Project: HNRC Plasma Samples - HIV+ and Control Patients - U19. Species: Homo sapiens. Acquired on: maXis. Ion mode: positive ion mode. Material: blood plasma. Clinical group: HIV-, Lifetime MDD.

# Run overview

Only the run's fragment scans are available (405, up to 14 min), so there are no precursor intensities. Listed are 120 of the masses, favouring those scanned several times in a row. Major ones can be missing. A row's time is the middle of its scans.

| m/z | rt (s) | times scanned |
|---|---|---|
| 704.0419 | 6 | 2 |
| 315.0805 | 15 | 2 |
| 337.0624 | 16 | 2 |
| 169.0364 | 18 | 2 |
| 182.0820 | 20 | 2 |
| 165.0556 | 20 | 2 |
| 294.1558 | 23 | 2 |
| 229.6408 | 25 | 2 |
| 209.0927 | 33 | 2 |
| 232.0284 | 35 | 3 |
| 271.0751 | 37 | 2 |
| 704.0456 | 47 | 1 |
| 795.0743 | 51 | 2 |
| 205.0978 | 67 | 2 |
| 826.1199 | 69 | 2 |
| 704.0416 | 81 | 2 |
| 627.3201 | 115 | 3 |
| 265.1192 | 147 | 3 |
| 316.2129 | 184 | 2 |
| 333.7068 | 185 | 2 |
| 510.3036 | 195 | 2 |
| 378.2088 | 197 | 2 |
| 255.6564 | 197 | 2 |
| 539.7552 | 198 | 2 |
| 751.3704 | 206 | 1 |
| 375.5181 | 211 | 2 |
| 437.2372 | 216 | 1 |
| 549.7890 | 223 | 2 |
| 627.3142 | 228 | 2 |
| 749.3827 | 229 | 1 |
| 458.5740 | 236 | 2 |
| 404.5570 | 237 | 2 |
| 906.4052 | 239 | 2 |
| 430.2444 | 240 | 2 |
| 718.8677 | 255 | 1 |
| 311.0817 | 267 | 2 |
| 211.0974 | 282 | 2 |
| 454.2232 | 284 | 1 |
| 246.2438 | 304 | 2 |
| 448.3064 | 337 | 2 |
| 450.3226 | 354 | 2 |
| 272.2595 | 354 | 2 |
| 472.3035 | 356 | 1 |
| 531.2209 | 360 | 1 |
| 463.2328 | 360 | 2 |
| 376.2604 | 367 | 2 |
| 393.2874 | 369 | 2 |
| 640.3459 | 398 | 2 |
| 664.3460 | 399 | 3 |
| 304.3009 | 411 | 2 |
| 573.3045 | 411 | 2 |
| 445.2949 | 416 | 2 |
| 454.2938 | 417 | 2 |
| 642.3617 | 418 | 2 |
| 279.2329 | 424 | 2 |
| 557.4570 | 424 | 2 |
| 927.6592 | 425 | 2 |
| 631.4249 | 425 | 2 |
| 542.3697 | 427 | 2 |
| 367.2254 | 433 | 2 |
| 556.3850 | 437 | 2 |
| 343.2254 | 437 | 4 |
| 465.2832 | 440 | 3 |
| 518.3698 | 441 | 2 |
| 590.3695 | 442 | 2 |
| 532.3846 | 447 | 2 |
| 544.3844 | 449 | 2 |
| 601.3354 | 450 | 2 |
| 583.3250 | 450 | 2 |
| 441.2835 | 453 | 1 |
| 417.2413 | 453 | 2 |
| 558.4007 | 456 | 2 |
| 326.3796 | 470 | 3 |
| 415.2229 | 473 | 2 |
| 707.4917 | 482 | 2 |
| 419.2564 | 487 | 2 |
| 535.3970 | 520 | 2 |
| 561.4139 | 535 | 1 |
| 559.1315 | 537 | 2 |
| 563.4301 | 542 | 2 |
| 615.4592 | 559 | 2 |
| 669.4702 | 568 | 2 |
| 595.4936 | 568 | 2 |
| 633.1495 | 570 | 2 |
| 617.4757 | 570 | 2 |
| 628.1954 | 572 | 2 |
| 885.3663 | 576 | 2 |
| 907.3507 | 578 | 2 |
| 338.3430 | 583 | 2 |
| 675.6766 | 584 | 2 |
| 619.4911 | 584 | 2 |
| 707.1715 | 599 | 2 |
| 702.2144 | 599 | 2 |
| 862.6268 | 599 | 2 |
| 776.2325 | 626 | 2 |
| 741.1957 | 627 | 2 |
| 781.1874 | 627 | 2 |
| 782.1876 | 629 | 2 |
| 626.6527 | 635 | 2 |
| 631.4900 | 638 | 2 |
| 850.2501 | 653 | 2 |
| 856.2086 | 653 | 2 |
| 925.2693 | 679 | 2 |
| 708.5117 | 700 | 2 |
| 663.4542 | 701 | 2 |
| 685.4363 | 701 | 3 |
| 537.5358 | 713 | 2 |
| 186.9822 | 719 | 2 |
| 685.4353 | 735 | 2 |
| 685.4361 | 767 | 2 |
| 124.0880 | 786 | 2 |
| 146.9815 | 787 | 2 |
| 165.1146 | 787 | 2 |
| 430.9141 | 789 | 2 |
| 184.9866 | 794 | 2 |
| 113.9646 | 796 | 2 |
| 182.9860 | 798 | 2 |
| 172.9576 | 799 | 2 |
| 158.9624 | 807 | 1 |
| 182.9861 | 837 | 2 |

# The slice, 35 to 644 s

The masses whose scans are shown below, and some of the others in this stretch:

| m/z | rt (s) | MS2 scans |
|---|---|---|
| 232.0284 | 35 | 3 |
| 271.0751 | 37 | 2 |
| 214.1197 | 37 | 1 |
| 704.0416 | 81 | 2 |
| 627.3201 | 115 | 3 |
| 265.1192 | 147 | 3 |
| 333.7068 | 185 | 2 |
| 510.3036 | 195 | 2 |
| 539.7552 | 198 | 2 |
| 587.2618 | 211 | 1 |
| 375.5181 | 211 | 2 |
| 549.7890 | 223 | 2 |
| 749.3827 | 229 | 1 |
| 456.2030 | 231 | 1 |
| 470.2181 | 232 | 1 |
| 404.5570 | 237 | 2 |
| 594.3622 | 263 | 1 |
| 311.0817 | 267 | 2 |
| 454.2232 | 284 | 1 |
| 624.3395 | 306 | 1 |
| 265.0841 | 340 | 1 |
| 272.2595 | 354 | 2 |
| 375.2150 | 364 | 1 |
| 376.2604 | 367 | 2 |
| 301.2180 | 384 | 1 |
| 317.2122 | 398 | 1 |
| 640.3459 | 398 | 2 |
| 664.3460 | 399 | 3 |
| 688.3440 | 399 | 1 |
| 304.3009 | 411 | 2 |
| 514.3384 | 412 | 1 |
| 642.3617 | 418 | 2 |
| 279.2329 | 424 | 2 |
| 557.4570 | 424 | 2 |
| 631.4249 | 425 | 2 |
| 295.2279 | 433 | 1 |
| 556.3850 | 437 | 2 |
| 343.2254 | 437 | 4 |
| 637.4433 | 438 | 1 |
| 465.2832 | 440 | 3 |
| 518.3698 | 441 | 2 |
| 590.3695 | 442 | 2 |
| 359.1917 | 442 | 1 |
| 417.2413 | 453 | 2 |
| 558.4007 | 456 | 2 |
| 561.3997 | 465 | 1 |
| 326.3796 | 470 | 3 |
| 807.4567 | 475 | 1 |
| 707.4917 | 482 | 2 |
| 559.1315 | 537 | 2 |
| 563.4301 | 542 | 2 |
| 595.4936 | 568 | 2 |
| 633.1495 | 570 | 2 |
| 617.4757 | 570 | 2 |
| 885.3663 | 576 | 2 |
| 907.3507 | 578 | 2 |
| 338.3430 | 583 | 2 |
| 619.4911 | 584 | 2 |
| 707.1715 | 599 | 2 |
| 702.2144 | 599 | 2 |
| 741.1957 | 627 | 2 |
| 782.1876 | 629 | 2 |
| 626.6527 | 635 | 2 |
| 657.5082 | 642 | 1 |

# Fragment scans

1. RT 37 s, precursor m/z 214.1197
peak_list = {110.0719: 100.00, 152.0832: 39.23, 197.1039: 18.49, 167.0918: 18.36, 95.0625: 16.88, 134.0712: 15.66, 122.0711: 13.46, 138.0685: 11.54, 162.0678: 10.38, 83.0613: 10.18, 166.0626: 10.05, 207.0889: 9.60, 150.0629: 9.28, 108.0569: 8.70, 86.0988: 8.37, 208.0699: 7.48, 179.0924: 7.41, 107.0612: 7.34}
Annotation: Best ion formula, uncertain: C9H16N3O3+.
Chance of each structure for C9H15N3O3 [M+H]+: 2-methoxyethyl (2S)-2-amino-3-(1H-imidazol-5-yl)propanoate, COCCOC(=O)C(N)Cc1cnc[nH]1 (13%) | CC(CO)NC(Cc1cnc[nH]1)C(=O)O (7%) | NC(Cc1cnc[nH]1)C(=O)OCCCO (in silico) (7%) | none of these (73%)
Peaks: 83.0613 = C4H7N2+ | 107.0612 = C6H7N2+ | 108.0569 = C5H6N3+ | 110.0719 = C5H8N3+ | 122.0711 = C6H8N3+ | 134.0712 = C7H8N3+ | 138.0685 = C8H10O2+• | 152.0832 = C7H10N3O+ | 162.0678 = C8H8N3O+ | 166.0626 = C7H8N3O2+

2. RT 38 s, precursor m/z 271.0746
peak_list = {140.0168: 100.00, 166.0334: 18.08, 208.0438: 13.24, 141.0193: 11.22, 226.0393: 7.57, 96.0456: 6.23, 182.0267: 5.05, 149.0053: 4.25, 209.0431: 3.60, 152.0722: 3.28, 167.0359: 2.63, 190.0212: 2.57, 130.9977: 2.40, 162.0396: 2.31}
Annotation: Likely 3-(Cystein-S-yl)paracetamol, CC(=O)Nc1ccc(O)c(SCC(N)C(=O)O)c1 (C11H14N2O4S, [M+H]+). Likely class: Carboxylic acids and derivatives.
Chance of each structure for C11H14N2O4S [M+H]+: 3-(Cystein-S-yl)paracetamol, CC(=O)Nc1ccc(O)c(SCC(N)C(=O)O)c1 (74%) | none of these (26%)
Peaks: 96.0456 = C5H6NO+ | 140.0168 = C6H6NOS+ | 166.0334 = C8H8NOS+ | 208.0438 = C10H10NO2S+

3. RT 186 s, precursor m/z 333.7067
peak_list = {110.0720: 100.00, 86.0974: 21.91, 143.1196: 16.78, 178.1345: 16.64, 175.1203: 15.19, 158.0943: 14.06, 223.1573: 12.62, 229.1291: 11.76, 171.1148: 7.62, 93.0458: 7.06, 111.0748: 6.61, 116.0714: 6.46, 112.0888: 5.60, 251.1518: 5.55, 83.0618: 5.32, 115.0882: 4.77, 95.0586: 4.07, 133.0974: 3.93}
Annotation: Small ions: 116.0714 C5H10NO2+, 86.0974 C5H12N+, 83.0618 C4H7N2+. Often a marker: 86.0974 (leucine or isoleucine immonium); isomers are possible. No confident formula. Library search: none.

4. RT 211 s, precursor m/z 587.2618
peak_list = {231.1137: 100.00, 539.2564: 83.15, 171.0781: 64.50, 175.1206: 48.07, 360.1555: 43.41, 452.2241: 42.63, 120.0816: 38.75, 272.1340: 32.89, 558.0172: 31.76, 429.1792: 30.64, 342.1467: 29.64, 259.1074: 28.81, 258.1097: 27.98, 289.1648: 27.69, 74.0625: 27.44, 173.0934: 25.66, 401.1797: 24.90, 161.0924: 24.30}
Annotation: Small ions: 161.0924 C6H13N2O3+, 120.0816 C8H10N+. Often a marker: 120.0816 (phenylalanine immonium); isomers are possible. No confident formula. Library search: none.

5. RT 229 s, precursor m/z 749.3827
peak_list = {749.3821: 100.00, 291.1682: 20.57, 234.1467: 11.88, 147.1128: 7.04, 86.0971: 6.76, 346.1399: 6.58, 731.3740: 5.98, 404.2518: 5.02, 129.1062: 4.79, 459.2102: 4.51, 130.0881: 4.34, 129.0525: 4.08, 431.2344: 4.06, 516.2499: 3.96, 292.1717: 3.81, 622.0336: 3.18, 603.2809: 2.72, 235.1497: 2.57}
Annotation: Losses from the precursor: H2O to 731.3740. Small ions: 147.1128 C6H15N2O2+, 130.0881 C6H12NO2+, 86.0971 C5H12N+. Often a marker: 86.0971 (leucine or isoleucine immonium); isomers are possible. Candidate ion formulas, none certain: C45H53N2O8+ 0.16. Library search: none.

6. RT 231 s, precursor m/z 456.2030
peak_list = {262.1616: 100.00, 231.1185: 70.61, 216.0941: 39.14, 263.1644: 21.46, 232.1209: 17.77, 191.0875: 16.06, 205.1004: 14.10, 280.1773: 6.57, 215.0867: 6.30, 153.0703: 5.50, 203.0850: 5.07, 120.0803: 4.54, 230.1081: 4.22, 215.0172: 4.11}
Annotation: [M+H]+ of C25H29NO7; a weak lead is CNCCC=C1c2ccccc2CC(OC2OC(C(=O)O)C(O)C(O)C2O)c2ccccc21 or something close to it.
Peaks: 153.0703 = C12H9+ | 191.0875 = C15H11+ | 215.0867 = C17H11+ | 216.0941 = C17H12+• | 231.1185 = C18H15+ | 262.1616 = C19H20N+

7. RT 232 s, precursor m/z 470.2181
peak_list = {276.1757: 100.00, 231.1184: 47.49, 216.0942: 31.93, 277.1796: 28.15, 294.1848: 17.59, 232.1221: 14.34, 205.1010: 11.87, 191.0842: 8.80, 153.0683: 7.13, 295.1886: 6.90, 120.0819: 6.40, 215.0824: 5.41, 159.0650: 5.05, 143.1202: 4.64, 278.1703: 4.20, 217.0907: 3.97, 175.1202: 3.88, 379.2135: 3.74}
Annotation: Losses from the precursor: C6H8O6 to 294.1848. Small ions: 120.0819 C8H10N+. No confident formula. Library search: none.

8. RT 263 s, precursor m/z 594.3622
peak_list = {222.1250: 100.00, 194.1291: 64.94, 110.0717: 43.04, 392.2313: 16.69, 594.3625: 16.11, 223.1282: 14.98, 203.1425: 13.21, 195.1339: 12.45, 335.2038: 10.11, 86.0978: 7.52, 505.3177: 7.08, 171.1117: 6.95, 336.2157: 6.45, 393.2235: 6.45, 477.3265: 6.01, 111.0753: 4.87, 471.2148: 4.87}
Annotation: Small ions: 110.0717 C5H8N3+, 86.0978 C5H12N+. Often a marker: 110.0717 (histidine immonium); isomers are possible. No confident formula. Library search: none.

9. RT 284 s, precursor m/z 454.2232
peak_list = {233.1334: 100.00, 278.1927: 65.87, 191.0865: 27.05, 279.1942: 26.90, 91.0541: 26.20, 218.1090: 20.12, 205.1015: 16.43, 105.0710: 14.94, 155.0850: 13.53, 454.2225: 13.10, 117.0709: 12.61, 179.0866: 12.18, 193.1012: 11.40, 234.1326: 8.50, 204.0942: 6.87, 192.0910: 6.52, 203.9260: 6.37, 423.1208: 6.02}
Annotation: Likely C[N+](C)(CCC=C1c2ccccc2CCc2ccccc21)C1OC(C(=O)[O-])C(O)C(O)C1O (C26H31NO6, [M+H]+).
Chance of each structure for C26H31NO6 [M+H]+: C[N+](C)(CCC=C1c2ccccc2CCc2ccccc21)C1OC(C(=O)[O-])C(O)C(O)C1O (76%) | none of these (24%)
Peaks: 91.0541 = C7H7+ benzyl/tropylium | 105.0710 = C8H9+ | 117.0709 = C9H9+ | 179.0866 = C14H11+ | 191.0865 = C15H11+ | 193.1012 = C15H13+ | 205.1015 = C16H13+ from *C=C1c2ccccc2CCc2ccccc21 | 233.1334 = C18H17+ from *CCC=C1c2ccccc2CCc2ccccc21 | 278.1927 = C20H24N+ | 454.2225 = C26H32NO6+ (precursor)

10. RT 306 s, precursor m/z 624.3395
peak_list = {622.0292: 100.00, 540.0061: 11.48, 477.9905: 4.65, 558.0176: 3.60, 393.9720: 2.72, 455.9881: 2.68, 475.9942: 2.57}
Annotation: Best ion formula, uncertain: C32H50NO11+. The call may need more than this one scan. Much of the strong signal is not assigned to this ion.

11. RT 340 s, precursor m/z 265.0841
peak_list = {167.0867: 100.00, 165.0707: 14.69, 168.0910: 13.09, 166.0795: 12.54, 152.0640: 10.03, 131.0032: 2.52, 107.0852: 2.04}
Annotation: Candidate ion formulas, none certain: C15H14NaO3+ 0.14. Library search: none.

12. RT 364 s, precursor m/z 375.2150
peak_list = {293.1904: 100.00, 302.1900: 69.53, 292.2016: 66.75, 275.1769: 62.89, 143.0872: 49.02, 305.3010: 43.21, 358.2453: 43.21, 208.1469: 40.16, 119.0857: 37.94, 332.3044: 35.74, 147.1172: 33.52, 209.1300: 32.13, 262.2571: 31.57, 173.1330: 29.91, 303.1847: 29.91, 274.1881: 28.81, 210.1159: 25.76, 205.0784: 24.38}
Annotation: Small ions: 147.1172 C11H15+, 143.0872 C11H11+, 119.0857 C9H11+. No confident formula. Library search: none.

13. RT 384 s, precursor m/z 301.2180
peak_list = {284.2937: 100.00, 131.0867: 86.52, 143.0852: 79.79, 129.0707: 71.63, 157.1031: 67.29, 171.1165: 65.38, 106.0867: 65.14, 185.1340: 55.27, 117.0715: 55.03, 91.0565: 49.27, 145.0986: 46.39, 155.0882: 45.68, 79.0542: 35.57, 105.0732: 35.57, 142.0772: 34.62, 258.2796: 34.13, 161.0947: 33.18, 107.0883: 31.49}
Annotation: Ion formula C20H29O2+; adduct and structure open. A better scan would help confirm this.

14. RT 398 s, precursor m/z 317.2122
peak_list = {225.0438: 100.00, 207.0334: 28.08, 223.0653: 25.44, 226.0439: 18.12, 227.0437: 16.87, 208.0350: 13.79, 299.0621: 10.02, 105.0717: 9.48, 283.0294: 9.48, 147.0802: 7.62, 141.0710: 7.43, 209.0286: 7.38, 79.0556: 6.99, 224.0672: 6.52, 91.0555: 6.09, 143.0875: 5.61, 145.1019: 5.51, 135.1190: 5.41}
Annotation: Ion C20H29O3+, likely [M+H]+ of C20H28O3; structure open. Much of the strong signal is not assigned to this ion.

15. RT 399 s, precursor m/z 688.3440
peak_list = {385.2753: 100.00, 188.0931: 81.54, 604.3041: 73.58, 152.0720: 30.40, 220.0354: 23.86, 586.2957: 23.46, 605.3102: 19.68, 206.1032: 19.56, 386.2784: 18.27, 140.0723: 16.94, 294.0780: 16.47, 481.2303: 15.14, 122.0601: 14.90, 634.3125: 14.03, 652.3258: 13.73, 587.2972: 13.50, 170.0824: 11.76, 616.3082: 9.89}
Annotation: [M+H]+ of C33H54NO12P; a weak lead is CCC=CCC=CCC=CCC=CCC=CCC=CCCC(=O)OC(CO)COP(=O)(O)OCCNCC1(O)OCC(O)C(O)C1O or something close to it.
Chance of each structure for C33H54NO12P [M+H]+: CCC=CCC=CCC=CCC=CCC=CCC=CCCC(=O)OC(CO)COP(=O)(O)OCCNCC1(O)OCC(O)C(O)C1O (37%) | CCC=CCC=CCC=CCC=CCC=CCC=CCCC(=O)OCC(O)COP(=O)(O)OCCNCC1(O)OCC(O)C(O)C1O (33%) | none of these (30%)
Peaks: 122.0601 = C7H8NO+ | 140.0723 = C7H10NO2+ | 152.0720 = C8H10NO2+ | 170.0824 = C8H12NO3+ | 188.0931 = C8H14NO4+ | 206.1032 = C8H16NO5+ | 294.0780 = C17H12NO4+ | 586.2957 = C32H45NO7P+ | 616.3082 = C33H47NO8P+ | 634.3125 = C30H51O12P+• | 652.3258 = C33H51NO10P+

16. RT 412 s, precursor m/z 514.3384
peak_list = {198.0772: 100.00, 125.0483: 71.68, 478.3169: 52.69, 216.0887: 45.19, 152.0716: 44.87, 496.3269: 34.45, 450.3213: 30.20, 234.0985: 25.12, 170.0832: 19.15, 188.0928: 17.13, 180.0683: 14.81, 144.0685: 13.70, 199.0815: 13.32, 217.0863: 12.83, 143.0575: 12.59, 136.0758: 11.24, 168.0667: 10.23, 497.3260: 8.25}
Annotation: Best ion formula, uncertain: C27H48NO8+.
Peaks: 125.0483 = C6H7NO2+• | 136.0758 = C8H10NO+ | 152.0716 = C8H10NO2+ | 168.0667 = C8H10NO3+ | 170.0832 = C8H12NO3+ | 188.0928 = C8H14NO4+ | 198.0772 = C9H12NO4+ | 216.0887 = C9H14NO5+ | 217.0863 = C13H13O3+ | 234.0985 = C9H16NO6+ | 478.3169 = C27H44NO6+ | 496.3269 = C27H46NO7+

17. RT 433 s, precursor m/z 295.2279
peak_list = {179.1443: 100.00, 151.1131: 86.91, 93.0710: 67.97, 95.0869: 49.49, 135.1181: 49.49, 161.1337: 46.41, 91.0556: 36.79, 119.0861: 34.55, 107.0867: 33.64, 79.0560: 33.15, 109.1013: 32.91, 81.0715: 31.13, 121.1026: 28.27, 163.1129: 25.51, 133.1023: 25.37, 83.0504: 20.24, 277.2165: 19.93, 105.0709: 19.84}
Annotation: Ion C18H31O3+, likely [M+H]+ of C18H30O3; structure open.
Peaks: 81.0715 = C6H9+ | 83.0504 = C5H7O+ | 91.0556 = C7H7+ | 93.0710 = C7H9+ | 95.0869 = C7H11+ | 105.0709 = C8H9+ | 107.0867 = C8H11+ | 109.1013 = C8H13+ | 119.0861 = C9H11+ | 121.1026 = C9H13+ | 133.1023 = C10H13+ | 135.1181 = C10H15+ | 151.1131 = C10H15O+ | 161.1337 = C12H17+ | 163.1129 = C11H15O+ | 179.1443 = C12H19O+ | 277.2165 = C18H29O2+

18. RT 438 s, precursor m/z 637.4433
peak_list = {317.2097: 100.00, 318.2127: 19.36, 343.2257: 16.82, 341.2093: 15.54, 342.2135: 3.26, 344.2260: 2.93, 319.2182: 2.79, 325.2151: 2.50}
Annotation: Candidate ion formulas, none certain: C35H61N2O8+ 0.11. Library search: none.

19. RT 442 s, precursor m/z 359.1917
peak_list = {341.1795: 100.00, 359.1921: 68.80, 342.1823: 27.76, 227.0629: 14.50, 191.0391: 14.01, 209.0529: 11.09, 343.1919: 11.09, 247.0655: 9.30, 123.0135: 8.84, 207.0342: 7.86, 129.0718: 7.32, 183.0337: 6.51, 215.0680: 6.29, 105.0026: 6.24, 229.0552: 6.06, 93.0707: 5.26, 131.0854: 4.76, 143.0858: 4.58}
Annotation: Small ions: 129.0718 C10H9+, 93.0707 C7H9+. No confident formula. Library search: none.

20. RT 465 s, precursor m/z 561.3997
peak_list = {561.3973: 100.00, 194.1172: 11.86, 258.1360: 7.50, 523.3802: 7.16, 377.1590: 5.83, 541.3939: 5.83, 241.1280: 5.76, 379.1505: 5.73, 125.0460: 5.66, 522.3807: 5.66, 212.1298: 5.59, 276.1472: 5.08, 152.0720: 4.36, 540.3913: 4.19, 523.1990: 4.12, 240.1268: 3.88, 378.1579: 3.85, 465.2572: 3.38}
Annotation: Best ion formula, uncertain: C28H58NaO9+. Another ion of the same compound would help confirm this.

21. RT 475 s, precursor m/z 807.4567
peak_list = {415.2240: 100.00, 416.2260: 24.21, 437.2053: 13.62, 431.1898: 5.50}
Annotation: Best ion formula, uncertain: C38H74NaO12P2+. Another ion of the same compound would help confirm this.

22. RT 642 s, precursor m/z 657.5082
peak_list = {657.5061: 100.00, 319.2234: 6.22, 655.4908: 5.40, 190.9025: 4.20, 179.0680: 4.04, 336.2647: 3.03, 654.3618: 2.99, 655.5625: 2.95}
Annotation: Best ion formula, uncertain: C39H70NaO6+.

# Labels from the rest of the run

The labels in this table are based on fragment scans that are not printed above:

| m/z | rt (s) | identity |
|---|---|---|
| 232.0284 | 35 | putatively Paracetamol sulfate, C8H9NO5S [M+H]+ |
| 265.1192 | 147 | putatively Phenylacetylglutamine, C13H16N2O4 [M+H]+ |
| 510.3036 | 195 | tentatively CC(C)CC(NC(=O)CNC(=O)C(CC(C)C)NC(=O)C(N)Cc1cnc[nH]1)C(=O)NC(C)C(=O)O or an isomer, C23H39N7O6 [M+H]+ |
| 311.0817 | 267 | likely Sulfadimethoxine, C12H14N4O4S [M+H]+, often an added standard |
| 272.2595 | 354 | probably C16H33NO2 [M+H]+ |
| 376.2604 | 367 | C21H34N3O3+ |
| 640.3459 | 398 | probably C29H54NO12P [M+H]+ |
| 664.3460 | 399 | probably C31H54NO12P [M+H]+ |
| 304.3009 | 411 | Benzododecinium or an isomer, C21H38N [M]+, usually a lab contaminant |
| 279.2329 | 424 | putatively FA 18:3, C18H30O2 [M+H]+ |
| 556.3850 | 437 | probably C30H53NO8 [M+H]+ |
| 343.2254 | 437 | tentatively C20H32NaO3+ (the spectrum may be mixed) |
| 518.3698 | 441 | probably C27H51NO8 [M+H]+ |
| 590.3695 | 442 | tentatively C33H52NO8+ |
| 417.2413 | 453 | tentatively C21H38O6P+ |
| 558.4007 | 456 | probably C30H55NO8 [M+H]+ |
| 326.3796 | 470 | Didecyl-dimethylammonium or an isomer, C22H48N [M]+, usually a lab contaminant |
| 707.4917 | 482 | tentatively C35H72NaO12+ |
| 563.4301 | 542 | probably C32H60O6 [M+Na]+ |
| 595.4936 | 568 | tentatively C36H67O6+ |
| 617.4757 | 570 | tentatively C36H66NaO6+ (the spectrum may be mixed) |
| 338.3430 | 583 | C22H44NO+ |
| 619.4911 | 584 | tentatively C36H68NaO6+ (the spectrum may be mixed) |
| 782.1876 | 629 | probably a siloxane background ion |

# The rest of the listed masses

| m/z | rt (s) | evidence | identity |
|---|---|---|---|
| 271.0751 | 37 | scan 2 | likely 3-(Cystein-S-yl)paracetamol, C11H14N2O4S [M+H]+ |
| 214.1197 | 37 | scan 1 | tentatively C9H16N3O3+ |
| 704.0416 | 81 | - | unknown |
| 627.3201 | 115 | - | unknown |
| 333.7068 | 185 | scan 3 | unknown |
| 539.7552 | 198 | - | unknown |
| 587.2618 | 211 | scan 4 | unknown |
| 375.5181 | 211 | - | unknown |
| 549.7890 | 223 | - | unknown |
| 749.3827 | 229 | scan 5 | unknown |
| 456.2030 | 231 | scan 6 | tentatively CNCCC=C1c2ccccc2CC(OC2OC(C(=O)O)C(O)C(O)C2O)c2ccccc21 or an isomer, C25H29NO7 [M+H]+ |
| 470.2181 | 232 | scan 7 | unknown |
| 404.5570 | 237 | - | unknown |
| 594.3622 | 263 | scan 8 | unknown |
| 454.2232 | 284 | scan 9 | likely C[N+](C)(CCC=C1c2ccccc2CCc2ccccc21)C1OC(C(=O)[O-])C(O)C(O)C1O, C26H31NO6 [M+H]+ |
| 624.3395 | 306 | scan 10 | tentatively C32H50NO11+ (the spectrum may be mixed) |
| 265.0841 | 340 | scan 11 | unknown |
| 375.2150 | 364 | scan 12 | unknown |
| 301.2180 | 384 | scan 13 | probably C20H29O2+ |
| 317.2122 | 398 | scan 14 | probably C20H28O3 [M+H]+ (the spectrum may be mixed) |
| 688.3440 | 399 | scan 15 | tentatively CCC=CCC=CCC=CCC=CCC=CCC=CCCC(=O)OC(CO)COP(=O)(O)OCCNCC1(O)OCC(O)C(O)C1O or an isomer, C33H54NO12P [M+H]+ |
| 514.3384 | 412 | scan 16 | tentatively C27H48NO8+ |
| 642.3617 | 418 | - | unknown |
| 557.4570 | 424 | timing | probably [2M+H]+ of the molecule that gives 279.2329 (putatively FA 18:3) |
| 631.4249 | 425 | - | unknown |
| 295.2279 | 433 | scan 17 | probably C18H30O3 [M+H]+ |
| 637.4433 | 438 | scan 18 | unknown |
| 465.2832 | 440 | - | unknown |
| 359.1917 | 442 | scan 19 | unknown |
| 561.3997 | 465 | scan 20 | tentatively C28H58NaO9+ |
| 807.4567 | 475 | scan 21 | tentatively C38H74NaO12P2+ |
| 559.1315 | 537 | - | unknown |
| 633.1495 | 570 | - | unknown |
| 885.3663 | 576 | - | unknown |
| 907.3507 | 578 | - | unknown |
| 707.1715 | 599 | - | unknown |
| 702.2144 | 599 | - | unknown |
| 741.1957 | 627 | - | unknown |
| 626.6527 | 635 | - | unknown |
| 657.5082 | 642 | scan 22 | tentatively C39H70NaO6+ |

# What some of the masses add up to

- At 424 s, 2 masses probably come from one molecule, putatively FA 18:3 (C18H30O2): 279.2329 [M+H]+ and 557.4570 [2M+H]+.